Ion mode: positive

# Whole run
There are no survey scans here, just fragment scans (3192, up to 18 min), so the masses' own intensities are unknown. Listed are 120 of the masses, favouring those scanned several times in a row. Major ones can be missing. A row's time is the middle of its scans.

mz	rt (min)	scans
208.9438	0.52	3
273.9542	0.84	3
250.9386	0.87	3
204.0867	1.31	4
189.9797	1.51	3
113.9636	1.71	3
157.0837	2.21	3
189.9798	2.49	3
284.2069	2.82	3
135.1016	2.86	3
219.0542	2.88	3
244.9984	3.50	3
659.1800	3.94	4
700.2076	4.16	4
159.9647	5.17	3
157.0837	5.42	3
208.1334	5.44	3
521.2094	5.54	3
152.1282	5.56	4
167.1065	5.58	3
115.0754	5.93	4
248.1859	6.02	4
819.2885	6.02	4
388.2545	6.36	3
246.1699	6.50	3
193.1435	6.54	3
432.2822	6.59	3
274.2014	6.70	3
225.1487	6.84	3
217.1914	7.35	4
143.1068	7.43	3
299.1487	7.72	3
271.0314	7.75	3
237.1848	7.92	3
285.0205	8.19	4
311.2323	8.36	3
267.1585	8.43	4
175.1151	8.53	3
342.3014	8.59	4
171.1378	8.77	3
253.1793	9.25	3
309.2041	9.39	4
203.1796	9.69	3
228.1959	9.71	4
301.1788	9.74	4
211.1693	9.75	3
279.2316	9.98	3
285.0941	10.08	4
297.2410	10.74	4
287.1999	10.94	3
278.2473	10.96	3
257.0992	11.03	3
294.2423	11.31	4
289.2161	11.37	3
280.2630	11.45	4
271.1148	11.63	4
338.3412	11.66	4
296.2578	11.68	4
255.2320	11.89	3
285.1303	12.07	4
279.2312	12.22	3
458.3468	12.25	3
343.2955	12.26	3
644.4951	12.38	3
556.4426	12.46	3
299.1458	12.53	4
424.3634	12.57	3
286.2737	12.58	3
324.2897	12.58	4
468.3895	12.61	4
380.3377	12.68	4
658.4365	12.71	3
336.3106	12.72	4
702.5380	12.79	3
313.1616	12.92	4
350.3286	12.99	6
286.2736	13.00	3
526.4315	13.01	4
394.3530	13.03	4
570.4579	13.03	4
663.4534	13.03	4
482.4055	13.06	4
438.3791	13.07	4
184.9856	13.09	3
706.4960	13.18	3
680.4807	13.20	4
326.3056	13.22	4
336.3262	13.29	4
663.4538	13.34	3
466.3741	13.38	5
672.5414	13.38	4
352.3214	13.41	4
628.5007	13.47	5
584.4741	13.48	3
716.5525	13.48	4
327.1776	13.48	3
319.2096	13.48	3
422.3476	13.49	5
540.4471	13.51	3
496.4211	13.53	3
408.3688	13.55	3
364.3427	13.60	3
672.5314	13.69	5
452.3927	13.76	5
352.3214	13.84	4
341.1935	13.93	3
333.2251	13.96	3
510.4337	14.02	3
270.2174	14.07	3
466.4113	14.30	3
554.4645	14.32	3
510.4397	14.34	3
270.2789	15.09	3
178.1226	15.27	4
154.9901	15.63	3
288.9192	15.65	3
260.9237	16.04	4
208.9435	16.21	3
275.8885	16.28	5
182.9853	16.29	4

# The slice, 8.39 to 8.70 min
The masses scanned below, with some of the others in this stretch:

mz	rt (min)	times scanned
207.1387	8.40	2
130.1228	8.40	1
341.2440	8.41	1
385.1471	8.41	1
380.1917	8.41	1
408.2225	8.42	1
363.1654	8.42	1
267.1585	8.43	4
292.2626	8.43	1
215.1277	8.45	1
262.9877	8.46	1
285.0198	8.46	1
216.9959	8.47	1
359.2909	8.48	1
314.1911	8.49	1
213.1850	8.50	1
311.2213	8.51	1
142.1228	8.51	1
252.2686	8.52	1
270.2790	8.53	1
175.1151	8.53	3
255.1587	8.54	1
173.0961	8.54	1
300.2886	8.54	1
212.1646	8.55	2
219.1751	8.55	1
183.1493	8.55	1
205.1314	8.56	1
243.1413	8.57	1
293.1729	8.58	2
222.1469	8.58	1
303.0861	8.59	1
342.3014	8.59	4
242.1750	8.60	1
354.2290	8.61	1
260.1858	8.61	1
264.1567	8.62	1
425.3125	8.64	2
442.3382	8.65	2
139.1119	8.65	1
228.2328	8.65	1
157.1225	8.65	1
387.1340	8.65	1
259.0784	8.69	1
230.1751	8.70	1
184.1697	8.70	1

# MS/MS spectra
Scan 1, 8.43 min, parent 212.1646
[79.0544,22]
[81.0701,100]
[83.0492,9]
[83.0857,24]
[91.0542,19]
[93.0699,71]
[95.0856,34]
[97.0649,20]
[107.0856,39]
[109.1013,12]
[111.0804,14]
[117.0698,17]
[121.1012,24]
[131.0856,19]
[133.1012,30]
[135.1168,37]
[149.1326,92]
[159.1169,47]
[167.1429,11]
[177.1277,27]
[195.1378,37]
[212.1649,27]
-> Composition C12H22NO2+; not identified further.
Fragment ions: 79.0544 = C6H7+; 81.0701 = C6H9+; 83.0492 = C5H7O+; 83.0857 = C6H11+; 91.0542 = C7H7+; 93.0699 = C7H9+; 95.0856 = C7H11+; 97.0649 = C6H9O+; 107.0856 = C8H11+; 109.1013 = C8H13+; 111.0804 = C7H11O+; 117.0698 = C9H9+; 121.1012 = C9H13+ loss of C3H9NO2; 131.0856 = C10H11+; 133.1012 = C10H13+; 135.1168 = C10H15+ loss of C2H7NO2; 149.1326 = C11H17+ loss of CH5NO2; 159.1169 = C12H15+ loss of 2 H2O + NH3; 167.1429 = C11H19O+ loss of CH3NO; 177.1277 = C12H17O+ loss of H2O + NH3; 195.1378 = C12H19O2+ loss of NH3; 212.1649 = C12H22NO2+ precursor

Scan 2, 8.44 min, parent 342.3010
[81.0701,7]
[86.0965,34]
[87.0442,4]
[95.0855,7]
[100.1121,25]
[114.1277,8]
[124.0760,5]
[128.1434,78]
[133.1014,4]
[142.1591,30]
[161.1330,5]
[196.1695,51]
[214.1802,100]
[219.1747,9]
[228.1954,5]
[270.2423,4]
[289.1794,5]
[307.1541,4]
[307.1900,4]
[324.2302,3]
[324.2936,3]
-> Composition C20H40NO3+; not identified further. This scan alone may not settle the call.
Fragment ions: 81.0701 = C6H9+; 86.0965 = C5H12N+; 87.0442 = C4H7O2+; 95.0855 = C7H11+; 100.1121 = C6H14N+; 114.1277 = C7H16N+; 124.0760 = C7H10NO+; 128.1434 = C8H18N+; 142.1591 = C9H20N+; 161.1330 = C12H17+; 196.1695 = C12H22NO+; 214.1802 = C12H24NO2+; 228.1954 = C13H26NO2+; 270.2423 = C16H32NO2+ loss of C4H8O

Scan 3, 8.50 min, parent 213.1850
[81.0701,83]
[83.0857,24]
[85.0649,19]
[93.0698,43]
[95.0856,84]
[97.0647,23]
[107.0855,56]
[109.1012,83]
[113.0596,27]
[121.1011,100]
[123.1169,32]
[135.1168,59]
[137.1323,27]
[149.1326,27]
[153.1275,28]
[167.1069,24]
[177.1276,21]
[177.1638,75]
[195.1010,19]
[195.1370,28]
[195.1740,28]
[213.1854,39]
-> C13H25O2+; most likely C13H24O2 as [M+H]+. No structure assigned.
Fragment ions: 81.0701 = C6H9+; 83.0857 = C6H11+; 85.0649 = C5H9O+; 93.0698 = C7H9+; 95.0856 = C7H11+; 97.0647 = C6H9O+; 107.0855 = C8H11+; 109.1012 = C8H13+; 113.0596 = C6H9O2+; 123.1169 = C9H15+ loss of C4H10O2; 135.1168 = C10H15+; 137.1323 = C10H17+ loss of C3H8O2; 149.1326 = C11H17+; 153.1275 = C10H17O+ loss of C3H8O; 177.1638 = C13H21+ loss of 2 H2O; 195.1740 = C13H23O+ loss of H2O; 213.1854 = C13H25O2+ precursor

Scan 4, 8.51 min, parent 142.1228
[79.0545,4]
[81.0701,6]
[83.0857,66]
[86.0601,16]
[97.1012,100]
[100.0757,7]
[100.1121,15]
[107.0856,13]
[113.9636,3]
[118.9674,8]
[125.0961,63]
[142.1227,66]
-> Composition C8H16NO+; not identified further.
Fragment ions: 79.0545 = C6H7+; 81.0701 = C6H9+ loss of C2H7NO; 83.0857 = C6H11+ loss of C2H5NO; 86.0601 = C4H8NO+ loss of C4H8; 97.1012 = C7H13+ loss of CH3NO; 100.0757 = C5H10NO+ loss of C3H6; 100.1121 = C6H14N+ loss of C2H2O; 107.0856 = C8H11+ loss of H2O + NH3; 125.0961 = C8H13O+ loss of NH3; 142.1227 = C8H16NO+ precursor

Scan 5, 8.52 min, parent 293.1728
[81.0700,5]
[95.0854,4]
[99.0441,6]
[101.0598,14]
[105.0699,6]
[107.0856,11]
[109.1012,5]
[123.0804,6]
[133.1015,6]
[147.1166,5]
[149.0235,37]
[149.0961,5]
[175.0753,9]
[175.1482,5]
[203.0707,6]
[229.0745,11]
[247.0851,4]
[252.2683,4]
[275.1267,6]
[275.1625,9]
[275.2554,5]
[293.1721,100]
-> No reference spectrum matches. No confident formula. Mass differences fit H2O to 275.1625. Fragments with one fitting formula: 147.1166 C11H15+, 109.1012 C8H13+, 107.0856 C8H11+, 105.0699 C8H9+, 95.0854 C7H11+, 81.0700 C6H9+.

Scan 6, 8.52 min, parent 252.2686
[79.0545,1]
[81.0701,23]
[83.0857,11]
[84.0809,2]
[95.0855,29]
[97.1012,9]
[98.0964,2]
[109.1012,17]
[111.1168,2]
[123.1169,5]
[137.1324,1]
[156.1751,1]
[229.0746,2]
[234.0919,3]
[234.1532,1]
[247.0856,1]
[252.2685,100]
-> Composition C17H34N+; not identified further.
Fragment ions: 81.0701 = C6H9+; 83.0857 = C6H11+; 84.0809 = C5H10N+; 95.0855 = C7H11+; 97.1012 = C7H13+; 98.0964 = C6H12N+; 109.1012 = C8H13+; 111.1168 = C8H15+; 123.1169 = C9H15+; 252.2685 = C17H34N+ precursor

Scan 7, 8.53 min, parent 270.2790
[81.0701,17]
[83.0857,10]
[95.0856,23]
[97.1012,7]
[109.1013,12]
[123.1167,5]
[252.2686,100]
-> C17H36NO+; most likely C17H35NO as [M+H]+. No structure assigned.
Fragment ions: 81.0701 = C6H9+; 83.0857 = C6H11+; 95.0856 = C7H11+; 97.1012 = C7H13+; 109.1013 = C8H13+; 123.1167 = C9H15+; 252.2686 = C17H34N+ loss of H2O

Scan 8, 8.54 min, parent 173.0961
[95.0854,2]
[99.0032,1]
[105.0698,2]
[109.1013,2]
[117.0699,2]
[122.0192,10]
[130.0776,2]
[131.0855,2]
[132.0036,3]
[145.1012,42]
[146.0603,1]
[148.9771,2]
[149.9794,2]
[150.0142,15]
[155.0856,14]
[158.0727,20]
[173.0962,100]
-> Composition C12H13O+; not identified further.
Fragment ions: 105.0698 = C8H9+ loss of C4H4O; 117.0699 = C9H9+ loss of C3H4O; 131.0855 = C10H11+ loss of C2H2O; 145.1012 = C11H13+ loss of CO; 155.0856 = C12H11+ loss of H2O; 158.0727 = C11H10O+•; 173.0962 = C12H13O+ precursor

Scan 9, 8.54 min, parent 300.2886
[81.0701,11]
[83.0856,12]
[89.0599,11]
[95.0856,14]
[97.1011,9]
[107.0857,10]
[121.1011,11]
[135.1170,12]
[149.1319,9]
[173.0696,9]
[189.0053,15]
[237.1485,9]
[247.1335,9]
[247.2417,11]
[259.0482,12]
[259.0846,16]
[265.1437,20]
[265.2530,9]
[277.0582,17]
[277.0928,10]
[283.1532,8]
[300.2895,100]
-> Best ion formula, uncertain: C18H38NO2+. This scan alone may not settle the call.

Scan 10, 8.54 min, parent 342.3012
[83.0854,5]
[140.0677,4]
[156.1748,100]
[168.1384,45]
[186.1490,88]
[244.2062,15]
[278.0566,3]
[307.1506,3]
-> Composition C20H40NO3+; not identified further.
Fragment ions: 83.0854 = C6H11+; 156.1748 = C10H22N+; 168.1384 = C10H18NO+; 186.1490 = C10H20NO2+; 244.2062 = C17H26N+

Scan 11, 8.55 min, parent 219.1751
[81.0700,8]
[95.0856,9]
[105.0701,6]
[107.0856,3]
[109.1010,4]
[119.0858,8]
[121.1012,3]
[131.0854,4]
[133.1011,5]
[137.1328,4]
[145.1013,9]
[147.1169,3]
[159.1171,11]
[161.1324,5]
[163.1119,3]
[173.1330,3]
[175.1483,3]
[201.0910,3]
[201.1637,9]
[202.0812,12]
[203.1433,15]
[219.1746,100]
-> Composition C15H23O+; not identified further.
Fragment ions: 81.0700 = C6H9+; 95.0856 = C7H11+; 105.0701 = C8H9+; 107.0856 = C8H11+; 109.1010 = C8H13+; 119.0858 = C9H11+; 121.1012 = C9H13+ loss of C6H10O; 131.0854 = C10H11+ loss of C5H12O; 133.1011 = C10H13+ loss of C5H10O; 137.1328 = C10H17+ loss of C5H6O; 145.1013 = C11H13+ loss of C4H10O; 147.1169 = C11H15+ loss of C4H8O; 159.1171 = C12H15+ loss of C3H8O; 161.1324 = C12H17+ loss of C3H6O; 163.1119 = C11H15O+ loss of C4H8; 173.1330 = C13H17+ loss of C2H6O; 175.1483 = C13H19+ loss of C2H4O; 201.1637 = C15H21+ loss of H2O; 203.1433 = C14H19O+ loss of CH4; 219.1746 = C15H23O+ precursor

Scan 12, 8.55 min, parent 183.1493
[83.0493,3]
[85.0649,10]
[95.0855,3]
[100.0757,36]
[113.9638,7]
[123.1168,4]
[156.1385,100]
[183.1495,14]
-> C10H19N2O+; most likely C10H18N2O as [M+H]+. No structure assigned.
Fragment ions: 85.0649 = C5H9O+ loss of C5H10N2; 100.0757 = C5H10NO+ loss of C5H9N; 123.1168 = C9H15+ loss of CH4N2O; 156.1385 = C9H18NO+ loss of HCN; 183.1495 = C10H19N2O+ precursor

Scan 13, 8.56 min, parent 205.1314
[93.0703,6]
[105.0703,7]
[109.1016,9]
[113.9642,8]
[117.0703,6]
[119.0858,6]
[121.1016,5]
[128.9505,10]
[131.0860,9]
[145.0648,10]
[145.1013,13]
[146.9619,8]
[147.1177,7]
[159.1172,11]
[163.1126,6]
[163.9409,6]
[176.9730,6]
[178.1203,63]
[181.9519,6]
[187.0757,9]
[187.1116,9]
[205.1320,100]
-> Appears at about the same time as scan 12, and together they fit one molecule, C10H18N2O, as [M+H]+ there and [M+Na]+ here. That would make the ion C10H18N2NaO+.

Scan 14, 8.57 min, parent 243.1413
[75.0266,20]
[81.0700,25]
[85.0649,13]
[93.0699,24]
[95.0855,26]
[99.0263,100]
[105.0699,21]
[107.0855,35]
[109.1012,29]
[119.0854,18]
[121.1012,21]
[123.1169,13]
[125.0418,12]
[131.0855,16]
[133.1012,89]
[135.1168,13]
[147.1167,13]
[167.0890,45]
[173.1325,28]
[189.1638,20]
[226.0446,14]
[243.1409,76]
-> Composition C13H23O2S+; not identified further.
Fragment ions: 75.0266 = C3H7S+; 81.0700 = C6H9+; 85.0649 = C5H9O+; 93.0699 = C7H9+; 95.0855 = C7H11+; 99.0263 = C5H7S+; 105.0699 = C8H9+; 107.0855 = C8H11+; 109.1012 = C8H13+; 119.0854 = C9H11+; 121.1012 = C9H13+; 123.1169 = C9H15+; 125.0418 = C7H9S+; 131.0855 = C10H11+; 133.1012 = C10H13+; 135.1168 = C10H15+; 147.1167 = C11H15+; 167.0890 = C10H15S+ loss of C3H8O2; 173.1325 = C13H17+; 243.1409 = C13H23O2S+ precursor

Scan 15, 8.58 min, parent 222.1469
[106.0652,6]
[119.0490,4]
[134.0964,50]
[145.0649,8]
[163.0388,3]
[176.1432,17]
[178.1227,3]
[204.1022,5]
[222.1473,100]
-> Best ion formula, uncertain: C11H21NNaO2+. This ion alone may not settle the call.
Fragment ions: 106.0652 = C7H8N+; 134.0964 = C9H12N+; 222.1473 = C11H21NNaO2+ precursor

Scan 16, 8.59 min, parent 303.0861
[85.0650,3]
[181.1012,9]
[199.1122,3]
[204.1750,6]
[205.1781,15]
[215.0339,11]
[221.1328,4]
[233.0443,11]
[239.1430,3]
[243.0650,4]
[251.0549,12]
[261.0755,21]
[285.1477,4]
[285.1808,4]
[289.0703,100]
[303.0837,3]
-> Composition C16H15O6+; not identified further.
Fragment ions: 181.1012 = C14H13+; 215.0339 = C12H7O4+ loss of C4H8O2; 233.0443 = C12H9O5+ loss of C4H6O; 243.0650 = C14H11O4+ loss of C2H4O2; 251.0549 = C12H11O6+ loss of C4H4; 261.0755 = C14H13O5+ loss of C2H2O; 289.0703 = C15H13O6+ loss of CH2; 303.0837 = C16H15O6+ precursor

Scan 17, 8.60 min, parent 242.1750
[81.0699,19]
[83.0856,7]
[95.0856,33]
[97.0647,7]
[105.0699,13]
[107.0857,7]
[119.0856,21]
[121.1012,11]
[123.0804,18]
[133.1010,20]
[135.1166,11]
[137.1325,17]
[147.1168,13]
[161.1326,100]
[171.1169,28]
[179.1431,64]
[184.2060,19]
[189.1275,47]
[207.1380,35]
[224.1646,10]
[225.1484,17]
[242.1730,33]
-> Composition C13H24NO3+; not identified further.
Fragment ions: 81.0699 = C6H9+; 83.0856 = C6H11+; 95.0856 = C7H11+; 97.0647 = C6H9O+; 105.0699 = C8H9+; 107.0857 = C8H11+; 119.0856 = C9H11+; 121.1012 = C9H13+; 123.0804 = C8H11O+; 133.1010 = C10H13+; 135.1166 = C10H15+; 137.1325 = C10H17+; 147.1168 = C11H15+; 161.1326 = C12H17+; 171.1169 = C13H15+; 179.1431 = C12H19O+ loss of CH5NO2; 189.1275 = C13H17O+ loss of 2 H2O + NH3; 207.1380 = C13H19O2+ loss of H2O + NH3; 224.1646 = C13H22NO2+ loss of H2O; 225.1484 = C13H21O3+ loss of NH3; 242.1730 = C13H24NO3+ precursor

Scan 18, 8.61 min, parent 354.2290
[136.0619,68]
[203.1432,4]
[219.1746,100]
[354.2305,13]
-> C20H28N5O+; most likely C20H27N5O as [M+H]+. No structure assigned.
Fragment ions: 136.0619 = C5H6N5+; 219.1746 = C15H23O+; 354.2305 = C20H28N5O+ precursor

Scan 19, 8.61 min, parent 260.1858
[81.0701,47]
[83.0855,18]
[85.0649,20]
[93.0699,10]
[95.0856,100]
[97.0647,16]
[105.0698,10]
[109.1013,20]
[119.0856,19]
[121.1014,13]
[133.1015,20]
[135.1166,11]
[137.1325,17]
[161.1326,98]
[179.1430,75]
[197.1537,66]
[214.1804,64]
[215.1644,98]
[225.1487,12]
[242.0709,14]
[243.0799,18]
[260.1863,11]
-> Composition C13H26NO4+; not identified further.
Fragment ions: 81.0701 = C6H9+; 83.0855 = C6H11+; 85.0649 = C5H9O+; 93.0699 = C7H9+; 95.0856 = C7H11+; 97.0647 = C6H9O+; 105.0698 = C8H9+; 109.1013 = C8H13+; 119.0856 = C9H11+; 121.1014 = C9H13+; 133.1015 = C10H13+; 135.1166 = C10H15+; 137.1325 = C10H17+; 161.1326 = C12H17+; 179.1430 = C12H19O+; 197.1537 = C12H21O2+ loss of CH5NO2; 214.1804 = C12H24NO2+ loss of CH2O2; 215.1644 = C12H23O3+ loss of CH3NO; 225.1487 = C13H21O3+ loss of H2O + NH3; 260.1863 = C13H26NO4+ precursor

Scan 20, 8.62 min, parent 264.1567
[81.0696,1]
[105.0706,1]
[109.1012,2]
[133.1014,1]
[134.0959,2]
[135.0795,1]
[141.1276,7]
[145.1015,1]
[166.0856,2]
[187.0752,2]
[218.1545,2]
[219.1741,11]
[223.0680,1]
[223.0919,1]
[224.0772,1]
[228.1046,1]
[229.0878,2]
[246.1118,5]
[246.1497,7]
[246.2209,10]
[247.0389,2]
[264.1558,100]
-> Composition C13H23NNaO3+; not identified further. This ion alone may not settle the call.

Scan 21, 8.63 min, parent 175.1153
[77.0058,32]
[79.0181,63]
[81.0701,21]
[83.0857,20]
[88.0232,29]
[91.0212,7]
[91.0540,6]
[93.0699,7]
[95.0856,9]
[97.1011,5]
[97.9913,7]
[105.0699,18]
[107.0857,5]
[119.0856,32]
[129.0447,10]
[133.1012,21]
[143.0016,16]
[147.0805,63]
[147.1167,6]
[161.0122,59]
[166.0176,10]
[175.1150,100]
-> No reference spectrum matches. No confident formula. Fragments with one fitting formula: 97.1011 C7H13+, 83.0857 C6H11+.

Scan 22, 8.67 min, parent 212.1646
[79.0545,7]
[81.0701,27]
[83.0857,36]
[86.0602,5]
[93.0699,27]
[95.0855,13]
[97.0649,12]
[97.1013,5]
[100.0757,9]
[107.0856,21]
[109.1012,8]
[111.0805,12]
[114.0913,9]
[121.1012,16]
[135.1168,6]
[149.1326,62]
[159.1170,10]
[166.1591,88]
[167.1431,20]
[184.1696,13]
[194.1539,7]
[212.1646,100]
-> Composition C12H22NO2+; not identified further.
Fragment ions: 79.0545 = C6H7+; 81.0701 = C6H9+; 83.0857 = C6H11+; 86.0602 = C4H8NO+; 93.0699 = C7H9+; 95.0855 = C7H11+; 97.0649 = C6H9O+; 97.1013 = C7H13+; 100.0757 = C5H10NO+; 107.0856 = C8H11+; 109.1012 = C8H13+; 111.0805 = C7H11O+; 114.0913 = C6H12NO+ loss of C6H10O; 121.1012 = C9H13+ loss of C3H9NO2; 135.1168 = C10H15+ loss of C2H7NO2; 149.1326 = C11H17+ loss of CH5NO2; 159.1170 = C12H15+ loss of 2 H2O + NH3; 166.1591 = C11H20N+ loss of CH2O2; 167.1431 = C11H19O+ loss of CH3NO; 184.1696 = C11H22NO+ loss of CO; 194.1539 = C12H20NO+ loss of H2O; 212.1646 = C12H22NO2+ precursor

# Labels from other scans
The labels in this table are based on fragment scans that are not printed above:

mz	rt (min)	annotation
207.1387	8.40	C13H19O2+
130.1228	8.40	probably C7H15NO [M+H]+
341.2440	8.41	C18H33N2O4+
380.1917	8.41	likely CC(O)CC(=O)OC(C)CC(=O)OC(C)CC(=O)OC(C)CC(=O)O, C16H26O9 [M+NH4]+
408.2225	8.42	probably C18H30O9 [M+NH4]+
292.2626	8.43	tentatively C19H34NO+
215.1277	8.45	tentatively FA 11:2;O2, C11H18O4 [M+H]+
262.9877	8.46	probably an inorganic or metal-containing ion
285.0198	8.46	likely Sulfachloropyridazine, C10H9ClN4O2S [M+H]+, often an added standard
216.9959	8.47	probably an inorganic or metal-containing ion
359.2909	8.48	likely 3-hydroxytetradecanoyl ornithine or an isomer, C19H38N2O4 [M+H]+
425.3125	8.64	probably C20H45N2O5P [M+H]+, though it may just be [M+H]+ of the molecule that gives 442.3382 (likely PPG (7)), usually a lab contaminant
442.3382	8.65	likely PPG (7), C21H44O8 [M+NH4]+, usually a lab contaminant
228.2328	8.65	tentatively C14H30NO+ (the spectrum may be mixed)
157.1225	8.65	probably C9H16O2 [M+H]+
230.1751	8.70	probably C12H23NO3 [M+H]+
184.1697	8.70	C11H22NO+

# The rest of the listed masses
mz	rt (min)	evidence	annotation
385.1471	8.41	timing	probably [M+Na]+ of the molecule that gives 380.1917 (C16H26O9)
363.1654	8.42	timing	probably [M+H]+ of the molecule that gives 380.1917 (C16H26O9)
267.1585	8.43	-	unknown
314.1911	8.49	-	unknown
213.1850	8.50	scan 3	probably C13H24O2 [M+H]+
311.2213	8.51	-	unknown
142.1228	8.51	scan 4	C8H16NO+
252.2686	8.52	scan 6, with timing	probably [M+H-H2O]+ of the molecule that gives 270.2790 (C17H35NO)
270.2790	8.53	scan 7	probably C17H35NO [M+H]+
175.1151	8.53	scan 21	unknown
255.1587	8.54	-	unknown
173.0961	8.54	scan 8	C12H13O+
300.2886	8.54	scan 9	tentatively C18H38NO2+
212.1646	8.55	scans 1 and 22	C12H22NO2+
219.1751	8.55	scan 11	C15H23O+
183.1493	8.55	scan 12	probably C10H18N2O [M+H]+
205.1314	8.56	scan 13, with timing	probably [M+Na]+ of the molecule that gives 183.1493 (C10H18N2O)
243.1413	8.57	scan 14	C13H23O2S+
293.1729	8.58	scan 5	unknown
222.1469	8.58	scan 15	tentatively C11H21NNaO2+
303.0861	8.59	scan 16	C16H15O6+
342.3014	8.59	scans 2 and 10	probably C20H40NO3+
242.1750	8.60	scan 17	C13H24NO3+
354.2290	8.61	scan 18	probably C20H27N5O [M+H]+
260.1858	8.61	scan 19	C13H26NO4+
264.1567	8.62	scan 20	probably C13H23NNaO3+
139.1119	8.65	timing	probably [M+H-H2O]+ of the molecule that gives 157.1225 (C9H16O2)
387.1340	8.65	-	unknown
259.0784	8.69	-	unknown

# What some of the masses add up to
- At 8.41 min, 3 masses probably come from one molecule, likely CC(O)CC(=O)OC(C)CC(=O)OC(C)CC(=O)OC(C)CC(=O)O (C16H26O9): 380.1917 [M+NH4]+, 363.1654 [M+H]+ and 385.1471 [M+Na]+.
- At 8.53 min, 2 masses probably come from one molecule, C17H35NO: 270.2790 [M+H]+ and 252.2686 [M+H-H2O]+.
- At 8.55 min, 2 masses probably come from one molecule, C10H18N2O: 183.1493 [M+H]+ and 205.1314 [M+Na]+.
- At 8.65 min, 2 masses probably come from one molecule, C9H16O2: 157.1225 [M+H]+ and 139.1119 [M+H-H2O]+.